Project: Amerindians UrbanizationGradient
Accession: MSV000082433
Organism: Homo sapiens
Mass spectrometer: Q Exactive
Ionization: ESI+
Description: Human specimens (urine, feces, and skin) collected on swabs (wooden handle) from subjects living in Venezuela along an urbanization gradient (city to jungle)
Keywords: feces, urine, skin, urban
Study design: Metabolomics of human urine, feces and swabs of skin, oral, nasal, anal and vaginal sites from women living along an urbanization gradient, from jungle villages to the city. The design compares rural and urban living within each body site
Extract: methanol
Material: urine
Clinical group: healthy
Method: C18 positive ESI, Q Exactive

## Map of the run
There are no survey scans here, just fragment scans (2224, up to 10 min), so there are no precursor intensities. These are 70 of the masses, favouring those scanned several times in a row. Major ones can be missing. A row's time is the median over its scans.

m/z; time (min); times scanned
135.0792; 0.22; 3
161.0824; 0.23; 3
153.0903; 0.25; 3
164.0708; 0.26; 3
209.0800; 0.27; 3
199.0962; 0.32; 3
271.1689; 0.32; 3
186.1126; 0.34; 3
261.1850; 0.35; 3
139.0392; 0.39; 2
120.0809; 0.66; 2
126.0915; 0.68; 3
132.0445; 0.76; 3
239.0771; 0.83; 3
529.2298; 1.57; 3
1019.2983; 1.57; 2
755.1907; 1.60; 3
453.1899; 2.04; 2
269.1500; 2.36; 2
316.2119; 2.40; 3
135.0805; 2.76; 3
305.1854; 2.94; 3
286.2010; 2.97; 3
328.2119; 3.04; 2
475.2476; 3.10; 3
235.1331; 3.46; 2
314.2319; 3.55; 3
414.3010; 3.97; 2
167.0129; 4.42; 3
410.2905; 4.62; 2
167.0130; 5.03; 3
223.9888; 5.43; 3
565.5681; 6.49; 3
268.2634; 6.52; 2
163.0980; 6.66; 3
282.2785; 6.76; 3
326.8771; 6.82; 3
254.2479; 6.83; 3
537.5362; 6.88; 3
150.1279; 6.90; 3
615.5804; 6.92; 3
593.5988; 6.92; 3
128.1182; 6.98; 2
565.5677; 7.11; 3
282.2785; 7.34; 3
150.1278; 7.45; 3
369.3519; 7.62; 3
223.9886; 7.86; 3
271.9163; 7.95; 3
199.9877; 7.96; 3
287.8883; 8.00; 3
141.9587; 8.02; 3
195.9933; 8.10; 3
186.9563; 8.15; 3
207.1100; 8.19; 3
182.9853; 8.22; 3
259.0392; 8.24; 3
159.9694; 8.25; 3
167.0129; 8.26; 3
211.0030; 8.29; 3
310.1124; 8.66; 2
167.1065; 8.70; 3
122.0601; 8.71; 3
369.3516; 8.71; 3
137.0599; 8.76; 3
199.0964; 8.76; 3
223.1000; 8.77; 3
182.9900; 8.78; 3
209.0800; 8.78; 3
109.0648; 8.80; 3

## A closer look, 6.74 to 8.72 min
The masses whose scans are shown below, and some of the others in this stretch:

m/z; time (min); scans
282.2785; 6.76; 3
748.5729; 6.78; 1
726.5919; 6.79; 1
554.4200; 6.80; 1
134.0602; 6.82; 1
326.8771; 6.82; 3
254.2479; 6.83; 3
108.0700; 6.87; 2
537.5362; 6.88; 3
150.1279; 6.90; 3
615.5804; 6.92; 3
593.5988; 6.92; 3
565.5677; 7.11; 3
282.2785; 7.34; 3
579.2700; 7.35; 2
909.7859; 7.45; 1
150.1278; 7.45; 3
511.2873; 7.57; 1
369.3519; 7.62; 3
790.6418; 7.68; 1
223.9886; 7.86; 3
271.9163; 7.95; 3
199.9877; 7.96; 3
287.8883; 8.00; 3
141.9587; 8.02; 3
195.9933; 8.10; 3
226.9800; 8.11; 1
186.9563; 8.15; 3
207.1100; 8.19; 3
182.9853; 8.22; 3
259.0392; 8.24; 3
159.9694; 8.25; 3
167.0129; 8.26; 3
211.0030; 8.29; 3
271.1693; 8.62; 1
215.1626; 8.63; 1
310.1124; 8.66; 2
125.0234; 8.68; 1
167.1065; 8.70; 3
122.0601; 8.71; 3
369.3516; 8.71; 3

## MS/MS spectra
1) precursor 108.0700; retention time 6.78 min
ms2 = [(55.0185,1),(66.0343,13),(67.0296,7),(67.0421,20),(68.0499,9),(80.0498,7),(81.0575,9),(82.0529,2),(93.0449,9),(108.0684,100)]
Fragments with one fitting formula: 93.0449 C5H5N2+, 80.0498 C5H6N+, 68.0499 C4H6N+, 67.0296 C3H3N2+, 66.0343 C4H4N+.

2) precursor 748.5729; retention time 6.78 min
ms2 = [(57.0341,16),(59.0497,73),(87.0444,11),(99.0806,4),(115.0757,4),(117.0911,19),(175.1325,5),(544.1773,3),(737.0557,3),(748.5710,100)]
Likely the lipid HexCer 36:2;O2 (C42H79NO8, [M+Na]+). Another ion of the same compound would help confirm this. Confidence 0.84.
Peaks:
  m/z 748.5710 C42H79NNaO8+ (precursor)
  m/z 175.1325 C9H19O3+
  m/z 117.0911 C6H13O2+
  m/z 115.0757 C6H11O2+
  m/z 99.0806 C6H11O+
  m/z 87.0444 C4H7O2+
  m/z 59.0497 C3H7O+
  m/z 57.0341 C3H5O+

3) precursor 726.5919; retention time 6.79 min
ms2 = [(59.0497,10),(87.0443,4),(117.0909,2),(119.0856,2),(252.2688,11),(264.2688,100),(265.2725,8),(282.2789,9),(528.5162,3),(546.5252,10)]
Elutes with scan 2, and the two masses fit one molecule, C42H79NO8, as [M+Na]+ there and [M+H]+ here. Lipid: HexCer 18:1;O2/18:1 (C42H79NO8, [M+H]+).
Peaks:
  m/z 546.5252 C36H68NO2+
  m/z 282.2789 C18H36NO+
  m/z 264.2688 C18H34N+
  m/z 252.2688 C17H34N+
  m/z 59.0497 C3H7O+

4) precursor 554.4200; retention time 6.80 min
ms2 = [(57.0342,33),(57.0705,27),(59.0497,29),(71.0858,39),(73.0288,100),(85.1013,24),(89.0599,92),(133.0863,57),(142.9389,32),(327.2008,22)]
Fragments with one fitting formula: 133.0863 C6H13O3+, 89.0599 C4H9O2+, 85.1013 C6H13+, 73.0288 C3H5O2+, 71.0858 C5H11+, 59.0497 C3H7O+, 57.0705 C4H9+, 57.0342 C3H5O+. Possible markers: 133.0863 (polyethylene glycol unit), 89.0599 (polyethylene glycol unit).

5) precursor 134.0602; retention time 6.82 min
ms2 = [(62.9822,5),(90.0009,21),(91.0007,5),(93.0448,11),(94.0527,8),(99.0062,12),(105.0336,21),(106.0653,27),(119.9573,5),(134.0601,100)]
Likely formula C8H7NO ([M+H]+, ion C8H8NO+).

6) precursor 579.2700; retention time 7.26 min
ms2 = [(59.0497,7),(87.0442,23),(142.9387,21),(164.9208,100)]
Fragments with one fitting formula: 87.0442 C4H7O2+, 59.0497 C3H7O+.

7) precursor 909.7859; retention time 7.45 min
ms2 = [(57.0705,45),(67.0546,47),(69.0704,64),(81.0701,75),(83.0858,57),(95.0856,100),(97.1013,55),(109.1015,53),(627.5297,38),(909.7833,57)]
Fragments with one fitting formula: 109.1015 C8H13+, 97.1013 C7H13+, 95.0856 C7H11+, 83.0858 C6H11+, 81.0701 C6H9+, 69.0704 C5H9+, 67.0546 C5H7+, 57.0705 C4H9+.

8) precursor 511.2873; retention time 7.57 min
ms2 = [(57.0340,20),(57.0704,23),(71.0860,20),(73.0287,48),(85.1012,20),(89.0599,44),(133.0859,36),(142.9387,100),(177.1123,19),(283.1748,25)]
Fragments with one fitting formula: 89.0599 C4H9O2+, 85.1012 C6H13+, 73.0287 C3H5O2+, 71.0860 C5H11+, 57.0704 C4H9+, 57.0340 C3H5O+. Possible markers: 89.0599 (polyethylene glycol unit).

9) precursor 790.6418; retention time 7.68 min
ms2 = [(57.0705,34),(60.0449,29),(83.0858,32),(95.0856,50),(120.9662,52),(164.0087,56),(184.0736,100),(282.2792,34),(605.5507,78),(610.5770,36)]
Losses from the precursor: C6H12O6 to 610.5770. Fragments with one fitting formula: 95.0856 C7H11+, 83.0858 C6H11+, 60.0449 C2H6NO+, 57.0705 C4H9+.

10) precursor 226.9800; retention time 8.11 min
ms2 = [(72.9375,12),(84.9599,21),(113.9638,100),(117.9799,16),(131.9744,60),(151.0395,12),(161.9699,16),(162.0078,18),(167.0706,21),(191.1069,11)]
No annotation.

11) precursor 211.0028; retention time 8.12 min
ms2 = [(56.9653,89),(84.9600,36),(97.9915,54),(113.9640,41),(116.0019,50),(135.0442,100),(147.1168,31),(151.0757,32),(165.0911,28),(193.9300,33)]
Unknown.

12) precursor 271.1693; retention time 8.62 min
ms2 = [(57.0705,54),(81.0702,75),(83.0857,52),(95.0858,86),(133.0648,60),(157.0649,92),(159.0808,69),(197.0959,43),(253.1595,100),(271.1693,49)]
Ion formula probably C18H23O2+. Confidence 0.80.
Peaks:
  m/z 271.1693 C18H23O2+ (precursor)
  m/z 253.1595 C18H21O+ loss of H2O
  m/z 197.0959 C14H13O+ loss of C4H10O
  m/z 159.0808 C11H11O+
  m/z 157.0649 C11H9O+
  m/z 133.0648 C9H9O+
  m/z 95.0858 C7H11+
  m/z 83.0857 C6H11+
  m/z 81.0702 C6H9+
  m/z 57.0705 C4H9+

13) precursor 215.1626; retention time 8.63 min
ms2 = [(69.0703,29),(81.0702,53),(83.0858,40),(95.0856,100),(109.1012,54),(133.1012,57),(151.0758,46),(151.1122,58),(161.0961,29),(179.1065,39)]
Fragments with one fitting formula: 109.1012 C8H13+, 95.0856 C7H11+, 83.0858 C6H11+, 81.0702 C6H9+, 69.0703 C5H9+.

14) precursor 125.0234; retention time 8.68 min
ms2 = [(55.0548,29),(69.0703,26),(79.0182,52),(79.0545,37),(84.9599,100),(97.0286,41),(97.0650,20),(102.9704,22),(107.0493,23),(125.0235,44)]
Likely formula C6H4O3 ([M+H]+, ion C6H5O3+). Much of the strong signal is not assigned to this ion.

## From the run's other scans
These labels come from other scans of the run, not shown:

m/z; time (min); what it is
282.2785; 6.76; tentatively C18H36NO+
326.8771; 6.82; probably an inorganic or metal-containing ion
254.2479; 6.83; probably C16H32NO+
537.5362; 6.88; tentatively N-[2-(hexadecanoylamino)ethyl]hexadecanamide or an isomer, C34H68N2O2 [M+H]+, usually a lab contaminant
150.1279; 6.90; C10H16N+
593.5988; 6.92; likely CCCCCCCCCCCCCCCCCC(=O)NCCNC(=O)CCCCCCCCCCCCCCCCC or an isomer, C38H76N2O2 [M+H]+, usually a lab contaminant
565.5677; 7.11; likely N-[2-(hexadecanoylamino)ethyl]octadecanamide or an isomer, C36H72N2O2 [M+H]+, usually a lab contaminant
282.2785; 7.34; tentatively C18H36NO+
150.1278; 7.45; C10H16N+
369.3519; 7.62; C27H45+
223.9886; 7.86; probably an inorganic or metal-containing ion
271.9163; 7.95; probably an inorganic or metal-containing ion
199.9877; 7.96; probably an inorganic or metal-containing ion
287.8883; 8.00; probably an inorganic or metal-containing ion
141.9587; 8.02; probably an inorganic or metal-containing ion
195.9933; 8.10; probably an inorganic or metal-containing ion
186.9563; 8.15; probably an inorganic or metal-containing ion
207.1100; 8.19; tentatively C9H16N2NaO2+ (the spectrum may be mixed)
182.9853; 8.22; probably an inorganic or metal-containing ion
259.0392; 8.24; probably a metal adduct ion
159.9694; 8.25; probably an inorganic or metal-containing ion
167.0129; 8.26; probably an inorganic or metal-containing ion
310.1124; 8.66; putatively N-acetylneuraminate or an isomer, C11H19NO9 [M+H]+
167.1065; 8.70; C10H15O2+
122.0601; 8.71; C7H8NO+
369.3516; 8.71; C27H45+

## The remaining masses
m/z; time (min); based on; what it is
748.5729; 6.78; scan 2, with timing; probably [M+Na]+ of the molecule that gives 726.5919 (HexCer 18:1;O2/18:1)
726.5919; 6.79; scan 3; HexCer 18:1;O2/18:1, C42H79NO8 [M+H]+
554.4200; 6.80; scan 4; unknown
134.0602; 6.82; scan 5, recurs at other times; probably C8H7NO [M+H]+ (perhaps background, or a peak's tail)
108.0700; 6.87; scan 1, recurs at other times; unknown (perhaps background, or a peak's tail)
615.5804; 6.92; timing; probably [M+Na]+ of the molecule that gives 593.5988 (C38H76N2O2), usually a lab contaminant
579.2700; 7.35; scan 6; unknown
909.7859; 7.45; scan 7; unknown
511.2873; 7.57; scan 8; unknown
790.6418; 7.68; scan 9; unknown
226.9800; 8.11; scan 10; unknown
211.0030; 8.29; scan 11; unknown
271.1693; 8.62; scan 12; tentatively C18H23O2+
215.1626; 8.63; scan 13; unknown
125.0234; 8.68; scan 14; probably C6H4O3 [M+H]+ (the spectrum may be mixed)

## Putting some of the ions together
- At 6.79 min, 2 masses probably come from one molecule, HexCer 18:1;O2/18:1 (C42H79NO8): 726.5919 [M+H]+ and 748.5729 [M+Na]+.
- At 6.92 min, 2 masses probably come from one molecule, likely CCCCCCCCCCCCCCCCCC(=O)NCCNC(=O)CCCCCCCCCCCCCCCCC or an isomer (C38H76N2O2), usually a lab contaminant: 593.5988 [M+H]+ and 615.5804 [M+Na]+.